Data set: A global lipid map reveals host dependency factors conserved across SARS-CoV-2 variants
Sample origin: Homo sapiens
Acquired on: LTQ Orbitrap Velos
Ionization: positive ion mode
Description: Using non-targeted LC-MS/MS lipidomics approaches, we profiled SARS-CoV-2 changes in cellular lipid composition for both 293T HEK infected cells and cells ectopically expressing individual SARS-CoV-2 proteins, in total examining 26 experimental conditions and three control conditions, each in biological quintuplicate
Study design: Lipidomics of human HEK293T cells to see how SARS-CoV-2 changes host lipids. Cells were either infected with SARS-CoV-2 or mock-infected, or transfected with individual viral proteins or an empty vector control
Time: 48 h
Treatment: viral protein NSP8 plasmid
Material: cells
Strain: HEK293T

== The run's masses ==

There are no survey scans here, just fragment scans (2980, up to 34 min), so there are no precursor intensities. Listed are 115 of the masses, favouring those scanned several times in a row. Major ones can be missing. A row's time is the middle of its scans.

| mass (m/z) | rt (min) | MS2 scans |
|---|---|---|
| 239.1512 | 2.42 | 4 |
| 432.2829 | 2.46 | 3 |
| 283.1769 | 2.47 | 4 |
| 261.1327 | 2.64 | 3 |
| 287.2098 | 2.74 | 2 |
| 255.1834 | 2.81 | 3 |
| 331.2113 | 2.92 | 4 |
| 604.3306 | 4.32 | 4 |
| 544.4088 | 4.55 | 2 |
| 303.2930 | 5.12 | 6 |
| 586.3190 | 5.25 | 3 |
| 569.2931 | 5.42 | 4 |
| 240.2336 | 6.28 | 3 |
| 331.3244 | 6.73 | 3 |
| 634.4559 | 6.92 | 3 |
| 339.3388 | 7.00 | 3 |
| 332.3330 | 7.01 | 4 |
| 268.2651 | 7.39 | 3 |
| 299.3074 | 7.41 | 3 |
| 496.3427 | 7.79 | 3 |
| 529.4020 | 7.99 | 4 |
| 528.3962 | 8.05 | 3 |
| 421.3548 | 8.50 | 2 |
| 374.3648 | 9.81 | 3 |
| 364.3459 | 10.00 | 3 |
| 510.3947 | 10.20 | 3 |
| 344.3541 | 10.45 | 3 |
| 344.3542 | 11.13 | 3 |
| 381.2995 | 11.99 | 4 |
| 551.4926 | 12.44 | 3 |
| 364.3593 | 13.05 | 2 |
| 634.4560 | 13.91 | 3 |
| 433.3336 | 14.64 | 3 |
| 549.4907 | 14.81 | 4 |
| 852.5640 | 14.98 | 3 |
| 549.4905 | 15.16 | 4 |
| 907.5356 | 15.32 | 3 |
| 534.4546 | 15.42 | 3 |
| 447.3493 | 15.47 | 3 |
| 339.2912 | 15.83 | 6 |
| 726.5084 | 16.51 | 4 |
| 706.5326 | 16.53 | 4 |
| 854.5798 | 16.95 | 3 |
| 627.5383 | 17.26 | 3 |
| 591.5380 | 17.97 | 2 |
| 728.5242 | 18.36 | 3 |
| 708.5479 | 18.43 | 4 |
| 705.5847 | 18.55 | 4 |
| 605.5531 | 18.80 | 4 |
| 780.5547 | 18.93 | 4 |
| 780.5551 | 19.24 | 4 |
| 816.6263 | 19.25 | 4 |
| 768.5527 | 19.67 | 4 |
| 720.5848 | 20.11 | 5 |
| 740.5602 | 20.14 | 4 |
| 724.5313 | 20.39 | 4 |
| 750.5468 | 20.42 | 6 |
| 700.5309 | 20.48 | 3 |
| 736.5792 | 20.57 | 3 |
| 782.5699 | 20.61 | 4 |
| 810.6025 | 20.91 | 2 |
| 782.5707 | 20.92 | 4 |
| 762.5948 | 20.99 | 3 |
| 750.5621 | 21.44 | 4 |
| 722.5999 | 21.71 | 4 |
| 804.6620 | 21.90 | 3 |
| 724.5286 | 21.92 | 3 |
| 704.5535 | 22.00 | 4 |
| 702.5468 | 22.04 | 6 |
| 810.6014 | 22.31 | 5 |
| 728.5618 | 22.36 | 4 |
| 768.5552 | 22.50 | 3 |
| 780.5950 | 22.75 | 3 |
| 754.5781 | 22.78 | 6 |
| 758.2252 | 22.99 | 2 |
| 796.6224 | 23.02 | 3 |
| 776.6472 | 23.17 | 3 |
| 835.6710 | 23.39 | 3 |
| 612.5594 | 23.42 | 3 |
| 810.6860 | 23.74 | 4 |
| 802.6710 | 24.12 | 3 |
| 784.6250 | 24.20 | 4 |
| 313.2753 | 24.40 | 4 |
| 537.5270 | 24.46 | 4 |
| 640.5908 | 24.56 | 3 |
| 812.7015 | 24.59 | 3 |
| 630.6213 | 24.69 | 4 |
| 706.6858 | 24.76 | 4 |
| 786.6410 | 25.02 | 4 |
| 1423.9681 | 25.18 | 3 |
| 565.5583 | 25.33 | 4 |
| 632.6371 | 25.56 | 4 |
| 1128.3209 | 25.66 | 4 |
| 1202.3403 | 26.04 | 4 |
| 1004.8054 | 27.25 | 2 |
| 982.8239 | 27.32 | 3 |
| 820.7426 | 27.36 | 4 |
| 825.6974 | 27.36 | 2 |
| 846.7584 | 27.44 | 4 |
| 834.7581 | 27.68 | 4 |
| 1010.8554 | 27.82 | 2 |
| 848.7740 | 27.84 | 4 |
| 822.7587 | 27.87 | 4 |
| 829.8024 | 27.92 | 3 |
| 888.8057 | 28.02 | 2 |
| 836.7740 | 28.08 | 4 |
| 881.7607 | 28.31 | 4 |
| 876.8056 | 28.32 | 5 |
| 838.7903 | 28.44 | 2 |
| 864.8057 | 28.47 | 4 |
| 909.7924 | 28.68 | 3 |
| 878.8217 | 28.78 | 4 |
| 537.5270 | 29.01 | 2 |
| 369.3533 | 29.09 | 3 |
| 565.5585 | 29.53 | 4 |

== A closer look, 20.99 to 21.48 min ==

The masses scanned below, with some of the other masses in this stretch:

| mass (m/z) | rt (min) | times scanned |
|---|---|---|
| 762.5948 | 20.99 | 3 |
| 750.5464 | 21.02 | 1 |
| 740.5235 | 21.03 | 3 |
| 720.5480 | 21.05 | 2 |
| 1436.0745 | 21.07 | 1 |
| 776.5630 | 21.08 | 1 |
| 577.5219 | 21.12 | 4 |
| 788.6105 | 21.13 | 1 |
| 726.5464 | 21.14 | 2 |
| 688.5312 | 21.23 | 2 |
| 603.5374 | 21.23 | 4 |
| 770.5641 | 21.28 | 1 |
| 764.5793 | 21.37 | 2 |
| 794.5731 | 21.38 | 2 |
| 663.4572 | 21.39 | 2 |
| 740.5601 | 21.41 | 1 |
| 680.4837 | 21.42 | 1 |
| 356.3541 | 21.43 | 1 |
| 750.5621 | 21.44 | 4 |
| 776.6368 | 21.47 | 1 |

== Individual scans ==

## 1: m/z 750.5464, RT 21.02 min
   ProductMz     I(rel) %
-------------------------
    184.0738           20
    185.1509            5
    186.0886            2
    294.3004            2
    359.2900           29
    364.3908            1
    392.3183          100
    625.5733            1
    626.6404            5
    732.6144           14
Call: Best ion formula, uncertain: C43H77NO7P+.
Peaks: 392.3183: C24H42NO3+ | 184.0738: C5H15NO4P+

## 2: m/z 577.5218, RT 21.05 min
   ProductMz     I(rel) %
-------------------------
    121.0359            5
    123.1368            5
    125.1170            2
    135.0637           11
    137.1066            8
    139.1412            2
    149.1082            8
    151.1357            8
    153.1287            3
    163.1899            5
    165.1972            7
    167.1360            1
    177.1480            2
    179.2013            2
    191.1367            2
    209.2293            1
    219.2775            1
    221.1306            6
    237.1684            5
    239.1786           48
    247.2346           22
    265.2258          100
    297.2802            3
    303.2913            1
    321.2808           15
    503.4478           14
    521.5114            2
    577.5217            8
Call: Composition C37H69O4+; not identified further. A better scan would help confirm this. Some main peaks are unassigned, so the spectrum may be mixed.

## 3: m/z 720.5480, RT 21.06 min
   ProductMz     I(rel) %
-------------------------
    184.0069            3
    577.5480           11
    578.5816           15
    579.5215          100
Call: Best ion formula, uncertain: C39H77NO8P+. The selected precursor is its M+2 isotope peak.

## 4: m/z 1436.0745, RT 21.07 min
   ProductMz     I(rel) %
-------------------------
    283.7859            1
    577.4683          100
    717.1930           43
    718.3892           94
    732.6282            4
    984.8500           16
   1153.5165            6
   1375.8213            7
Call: Best ion formula, uncertain: C78H153N2O16P2+. This ion alone may not settle the call. Some main peaks are unassigned, so the spectrum may be mixed.

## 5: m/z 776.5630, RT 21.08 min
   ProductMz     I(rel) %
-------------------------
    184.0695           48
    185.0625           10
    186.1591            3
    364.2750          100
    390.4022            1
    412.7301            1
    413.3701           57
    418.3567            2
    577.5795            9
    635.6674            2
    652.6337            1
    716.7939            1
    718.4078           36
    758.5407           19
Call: Best ion formula, uncertain: C45H79NO7P+.

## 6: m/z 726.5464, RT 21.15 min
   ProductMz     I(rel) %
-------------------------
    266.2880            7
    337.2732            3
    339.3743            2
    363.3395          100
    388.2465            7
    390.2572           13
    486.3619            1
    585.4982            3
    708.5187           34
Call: Best ion formula, uncertain: C41H77NO7P+.

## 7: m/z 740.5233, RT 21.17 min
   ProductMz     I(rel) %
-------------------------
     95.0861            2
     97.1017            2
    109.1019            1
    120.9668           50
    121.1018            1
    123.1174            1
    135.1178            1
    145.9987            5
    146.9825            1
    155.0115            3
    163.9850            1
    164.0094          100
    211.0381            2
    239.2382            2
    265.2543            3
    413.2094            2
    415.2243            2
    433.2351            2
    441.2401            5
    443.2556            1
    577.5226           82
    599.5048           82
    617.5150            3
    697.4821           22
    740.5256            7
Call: C39H76NNaO8P+; most likely C39H76NO8P as [M+Na]+. No structure assigned.
Peaks: 740.5256: C39H76NNaO8P+ (precursor) | 697.4821: C37H71NaO8P+ | 599.5048: C37H68NaO4+ | 577.5226: C37H69O4+ | 441.2401: C21H39NaO6P+ | 164.0094: C2H8NNaO4P+ | 145.9987: C2H6NNaO3P+

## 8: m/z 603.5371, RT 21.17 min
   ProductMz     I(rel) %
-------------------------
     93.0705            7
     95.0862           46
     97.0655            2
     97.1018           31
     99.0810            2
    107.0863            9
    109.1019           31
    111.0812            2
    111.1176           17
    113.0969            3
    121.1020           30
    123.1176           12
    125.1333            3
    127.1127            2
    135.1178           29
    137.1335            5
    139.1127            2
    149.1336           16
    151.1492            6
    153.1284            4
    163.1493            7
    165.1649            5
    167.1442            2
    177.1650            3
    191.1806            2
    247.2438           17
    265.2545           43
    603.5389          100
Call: Composition C39H71O4+; not identified further.
Peaks: 603.5389: C39H71O4+ (precursor) | 265.2545: C18H33O+ | 247.2438: C18H31+ | 191.1806: C14H23+ | 177.1650: C13H21+ | 167.1442: C11H19O+ | 165.1649: C12H21+ | 163.1493: C12H19+ | 153.1284: C10H17O+ | 151.1492: C11H19+ | 149.1336: C11H17+ | 139.1127: C9H15O+ | 137.1335: C10H17+ | 135.1178: C10H15+ | 125.1333: C9H17+ | 123.1176: C9H15+ | 121.1020: C9H13+ | 113.0969: C7H13O+ | 111.1176: C8H15+ | 111.0812: C7H11O+ | 109.1019: C8H13+ | 107.0863: C8H11+ | 99.0810: C6H11O+ | 97.1018: C7H13+ | 97.0655: C6H9O+ | 95.0862: C7H11+ | 93.0705: C7H9+

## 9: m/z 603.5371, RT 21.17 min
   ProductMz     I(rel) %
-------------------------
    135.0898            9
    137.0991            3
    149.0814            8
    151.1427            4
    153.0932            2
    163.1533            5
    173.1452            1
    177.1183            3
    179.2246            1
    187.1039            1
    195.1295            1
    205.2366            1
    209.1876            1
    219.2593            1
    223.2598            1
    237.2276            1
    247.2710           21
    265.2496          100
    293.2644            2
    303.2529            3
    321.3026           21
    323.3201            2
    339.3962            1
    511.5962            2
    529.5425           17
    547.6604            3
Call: Composition C39H71O4+; not identified further. A better scan would help confirm this. Some main peaks are unassigned, so the spectrum may be mixed.

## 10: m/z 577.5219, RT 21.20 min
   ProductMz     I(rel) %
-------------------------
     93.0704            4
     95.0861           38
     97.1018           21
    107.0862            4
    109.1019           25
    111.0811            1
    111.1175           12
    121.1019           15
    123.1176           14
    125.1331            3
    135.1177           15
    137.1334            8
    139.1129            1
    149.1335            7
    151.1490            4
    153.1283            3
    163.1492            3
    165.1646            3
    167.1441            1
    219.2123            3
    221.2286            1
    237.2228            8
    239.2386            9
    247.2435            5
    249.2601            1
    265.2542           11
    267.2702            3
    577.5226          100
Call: Composition C37H69O4+; not identified further. Class: Glycerolipids.
Peaks: 577.5226: C37H69O4+ (precursor) | 267.2702: C18H35O+ | 265.2542: C18H33O+ | 247.2435: C18H31+ | 239.2386: C16H31O+ | 237.2228: C16H29O+ | 219.2123: C16H27+ | 165.1646: C12H21+ | 163.1492: C12H19+ | 153.1283: C10H17O+ | 151.1490: C11H19+ | 149.1335: C11H17+ | 137.1334: C10H17+ | 135.1177: C10H15+ | 125.1331: C9H17+ | 123.1176: C9H15+ | 121.1019: C9H13+ | 111.1175: C8H15+ | 109.1019: C8H13+ | 107.0862: C8H11+ | 97.1018: C7H13+ | 95.0861: C7H11+ | 93.0704: C7H9+

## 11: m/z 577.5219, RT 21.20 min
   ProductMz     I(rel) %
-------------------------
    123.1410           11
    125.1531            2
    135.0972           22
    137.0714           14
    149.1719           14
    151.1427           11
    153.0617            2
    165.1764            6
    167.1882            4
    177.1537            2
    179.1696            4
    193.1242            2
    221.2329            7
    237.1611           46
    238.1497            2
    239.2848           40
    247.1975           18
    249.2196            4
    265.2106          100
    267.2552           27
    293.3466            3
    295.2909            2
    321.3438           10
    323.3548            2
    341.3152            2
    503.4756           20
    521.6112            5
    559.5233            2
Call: Best ion formula, uncertain: C37H69O4+. A better scan would help confirm this. Some main peaks are unassigned, so the spectrum may be mixed.

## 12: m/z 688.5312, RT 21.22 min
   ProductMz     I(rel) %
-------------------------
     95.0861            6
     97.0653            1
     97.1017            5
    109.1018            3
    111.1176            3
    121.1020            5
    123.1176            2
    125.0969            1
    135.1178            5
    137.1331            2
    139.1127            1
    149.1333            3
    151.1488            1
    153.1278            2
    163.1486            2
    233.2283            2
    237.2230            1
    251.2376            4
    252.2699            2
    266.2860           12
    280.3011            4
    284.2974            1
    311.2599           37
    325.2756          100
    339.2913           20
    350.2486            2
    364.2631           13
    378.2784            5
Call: C38H75NO7P+; most likely C38H74NO7P as [M+H]+. No structure assigned.
Peaks: 378.2784: C19H41NO4P+ | 364.2631: C18H39NO4P+ | 339.2913: C21H39O3+ | 325.2756: C20H37O3+ | 311.2599: C19H35O3+ | 266.2860: C18H36N+ | 135.1178: C10H15+ | 121.1020: C9H13+ | 97.1017: C7H13+ | 95.0861: C7H11+

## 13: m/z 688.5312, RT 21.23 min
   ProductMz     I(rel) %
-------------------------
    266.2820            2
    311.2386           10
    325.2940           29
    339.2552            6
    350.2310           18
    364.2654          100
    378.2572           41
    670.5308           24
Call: A weak lead: PE 33:0, C38H76NO8P, [M+H-H2O]+. A better scan would help confirm this.
Peaks: 364.2654: C25H34NO+ | 339.2552: C20H35O4+ | 311.2386: C22H31O+

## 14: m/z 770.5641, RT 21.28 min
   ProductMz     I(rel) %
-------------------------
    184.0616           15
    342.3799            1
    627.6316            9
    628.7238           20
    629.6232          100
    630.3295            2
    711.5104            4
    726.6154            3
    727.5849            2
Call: Best ion formula, uncertain: C43H79NO8P+. The selected precursor is its M+2 isotope peak.

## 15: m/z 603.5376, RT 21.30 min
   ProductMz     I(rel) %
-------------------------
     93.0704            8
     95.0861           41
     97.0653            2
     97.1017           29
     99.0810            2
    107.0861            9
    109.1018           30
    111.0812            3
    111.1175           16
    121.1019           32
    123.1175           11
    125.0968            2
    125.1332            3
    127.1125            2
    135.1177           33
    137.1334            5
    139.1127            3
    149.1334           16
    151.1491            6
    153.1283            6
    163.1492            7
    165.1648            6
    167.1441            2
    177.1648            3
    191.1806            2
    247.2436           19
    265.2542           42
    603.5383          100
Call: Composition C39H71O4+; not identified further.
Peaks: 603.5383: C39H71O4+ (precursor) | 265.2542: C18H33O+ | 247.2436: C18H31+ | 191.1806: C14H23+ | 177.1648: C13H21+ | 167.1441: C11H19O+ | 165.1648: C12H21+ | 163.1492: C12H19+ | 153.1283: C10H17O+ | 151.1491: C11H19+ | 149.1334: C11H17+ | 139.1127: C9H15O+ | 137.1334: C10H17+ | 135.1177: C10H15+ | 127.1125: C8H15O+ | 125.1332: C9H17+ | 123.1175: C9H15+ | 121.1019: C9H13+ | 111.1175: C8H15+ | 111.0812: C7H11O+ | 109.1018: C8H13+ | 107.0861: C8H11+ | 99.0810: C6H11O+ | 97.1017: C7H13+ | 97.0653: C6H9O+ | 95.0861: C7H11+ | 93.0704: C7H9+

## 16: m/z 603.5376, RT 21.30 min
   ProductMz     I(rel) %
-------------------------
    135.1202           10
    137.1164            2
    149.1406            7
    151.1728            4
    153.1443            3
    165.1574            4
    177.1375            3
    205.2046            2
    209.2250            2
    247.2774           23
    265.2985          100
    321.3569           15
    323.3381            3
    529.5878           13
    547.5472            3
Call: Composition C39H71O4+; not identified further. A better scan would help confirm this. Some main peaks are unassigned, so the spectrum may be mixed.

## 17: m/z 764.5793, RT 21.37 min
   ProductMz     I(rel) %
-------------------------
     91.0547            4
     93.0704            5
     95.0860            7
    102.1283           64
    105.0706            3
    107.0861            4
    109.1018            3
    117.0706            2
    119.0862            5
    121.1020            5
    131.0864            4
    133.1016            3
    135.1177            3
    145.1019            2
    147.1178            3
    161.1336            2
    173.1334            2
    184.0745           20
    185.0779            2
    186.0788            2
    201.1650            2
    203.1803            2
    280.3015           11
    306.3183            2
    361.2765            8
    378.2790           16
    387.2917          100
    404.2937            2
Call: Fragments with one fitting formula: 119.0862 C9H11+, 102.1283 C6H16N+, 95.0860 C7H11+, 93.0704 C7H9+. No formula scored well. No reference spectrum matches.

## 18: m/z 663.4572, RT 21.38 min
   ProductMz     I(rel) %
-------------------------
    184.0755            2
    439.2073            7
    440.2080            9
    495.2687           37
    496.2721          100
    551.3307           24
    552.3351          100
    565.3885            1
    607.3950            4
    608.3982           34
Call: Likely Tris(2,4-di-tert-butylphenyl)phosphate, CC(C)(C)c1ccc(OP(=O)(Oc2ccc(C(C)(C)C)cc2C(C)(C)C)Oc2ccc(C(C)(C)C)cc2C(C)(C)C)c(C(C)(C)C)c1 (C42H63O4P, [M+H]+).

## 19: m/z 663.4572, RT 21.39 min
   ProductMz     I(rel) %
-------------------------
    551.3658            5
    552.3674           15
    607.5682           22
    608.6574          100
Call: Composition C42H64O4P+; not identified further. A better scan would help confirm this. Some main peaks are unassigned, so the spectrum may be mixed.

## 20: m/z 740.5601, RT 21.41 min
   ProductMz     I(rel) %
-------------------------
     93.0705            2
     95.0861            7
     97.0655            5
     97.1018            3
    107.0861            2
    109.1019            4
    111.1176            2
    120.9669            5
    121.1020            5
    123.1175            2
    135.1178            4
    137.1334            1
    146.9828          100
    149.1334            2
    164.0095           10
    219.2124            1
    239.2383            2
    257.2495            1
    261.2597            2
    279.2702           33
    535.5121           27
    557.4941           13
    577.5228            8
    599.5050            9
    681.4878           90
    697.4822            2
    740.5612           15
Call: C40H80NNaO7P+; most likely C40H80NO7P as [M+Na]+. No structure assigned. Class: Glycerophospholipids.
Peaks: 740.5612: C40H80NNaO7P+ (precursor) | 681.4878: C37H71NaO7P+ | 577.5228: C37H69O4+ | 535.5121: C35H67O3+ | 279.2702: C19H35O+ | 164.0095: C2H8NNaO4P+ | 146.9828: C2H5NaO4P+ | 121.1020: C9H13+ | 109.1019: C8H13+ | 97.0655: C6H9O+ | 95.0861: C7H11+

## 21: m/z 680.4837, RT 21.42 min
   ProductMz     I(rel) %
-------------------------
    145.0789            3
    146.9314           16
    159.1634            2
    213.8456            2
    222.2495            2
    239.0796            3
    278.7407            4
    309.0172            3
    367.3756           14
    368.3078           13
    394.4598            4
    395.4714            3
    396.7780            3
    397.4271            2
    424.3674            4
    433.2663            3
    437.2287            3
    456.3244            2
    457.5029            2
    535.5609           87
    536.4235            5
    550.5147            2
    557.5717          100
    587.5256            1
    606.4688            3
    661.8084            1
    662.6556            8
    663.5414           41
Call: Best ion formula, uncertain: C42H67NO4P+. This ion alone may not settle the call. Some main peaks are unassigned, so the spectrum may be mixed.

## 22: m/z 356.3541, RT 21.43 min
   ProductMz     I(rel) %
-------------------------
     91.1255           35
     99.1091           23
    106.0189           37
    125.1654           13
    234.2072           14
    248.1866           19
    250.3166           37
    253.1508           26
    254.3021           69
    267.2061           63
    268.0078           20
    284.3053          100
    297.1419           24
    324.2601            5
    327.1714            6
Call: Composition C22H46NO2+; not identified further. Some main peaks are unassigned, so the spectrum may be mixed.

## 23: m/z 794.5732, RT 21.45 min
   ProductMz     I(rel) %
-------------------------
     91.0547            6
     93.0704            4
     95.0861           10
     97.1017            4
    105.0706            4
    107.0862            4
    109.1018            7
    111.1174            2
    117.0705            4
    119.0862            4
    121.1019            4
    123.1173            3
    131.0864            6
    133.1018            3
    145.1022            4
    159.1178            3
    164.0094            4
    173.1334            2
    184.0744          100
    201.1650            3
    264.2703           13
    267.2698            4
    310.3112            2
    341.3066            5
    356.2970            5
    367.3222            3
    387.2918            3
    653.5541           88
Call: Composition C45H81NO8P+; not identified further. Class: Glycerophospholipids.
Peaks: 653.5541: C43H73O4+ | 356.2970: C24H38NO+ | 341.3066: C21H41O3+ | 264.2703: C18H34N+ | 184.0744: C5H15NO4P+ | 131.0864: C10H11+ | 119.0862: C9H11+ | 109.1018: C8H13+ | 97.1017: C7H13+ | 95.0861: C7H11+ | 93.0704: C7H9+ | 91.0547: C7H7+

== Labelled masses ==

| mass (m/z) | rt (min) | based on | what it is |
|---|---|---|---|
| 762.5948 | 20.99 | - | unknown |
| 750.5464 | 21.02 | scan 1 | tentatively C43H77NO7P+ |
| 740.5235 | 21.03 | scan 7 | probably C39H76NO8P [M+Na]+ |
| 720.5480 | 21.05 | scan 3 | perhaps an isotope peak of C39H77NO8P+ |
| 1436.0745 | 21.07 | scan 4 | tentatively C78H153N2O16P2+ (the spectrum may be mixed) |
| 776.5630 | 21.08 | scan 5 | tentatively C45H79NO7P+ |
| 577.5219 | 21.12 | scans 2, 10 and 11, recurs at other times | probably C37H69O4+ (the spectrum may be mixed) (perhaps background, or a peak's tail) |
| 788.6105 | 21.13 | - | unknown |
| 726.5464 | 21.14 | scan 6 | tentatively C41H77NO7P+ |
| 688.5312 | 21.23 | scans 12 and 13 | tentatively PE 33:0, C38H76NO8P [M+H-H2O]+ |
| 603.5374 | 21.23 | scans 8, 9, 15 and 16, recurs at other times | C39H71O4+ (perhaps background, or a peak's tail) |
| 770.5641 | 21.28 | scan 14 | perhaps an isotope peak of C43H79NO8P+ |
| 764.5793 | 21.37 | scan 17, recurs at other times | unknown (perhaps background, or a peak's tail) |
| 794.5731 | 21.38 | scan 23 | C45H81NO8P+ |
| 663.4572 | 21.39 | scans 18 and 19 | likely Tris(2,4-di-tert-butylphenyl)phosphate, C42H63O4P [M+H]+, usually a lab contaminant |
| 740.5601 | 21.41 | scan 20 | probably C40H80NO7P [M+Na]+ |
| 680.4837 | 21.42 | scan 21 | tentatively C42H67NO4P+ (the spectrum may be mixed) |
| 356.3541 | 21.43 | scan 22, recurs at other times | probably C22H46NO2+ (the spectrum may be mixed) (perhaps background, or a peak's tail) |
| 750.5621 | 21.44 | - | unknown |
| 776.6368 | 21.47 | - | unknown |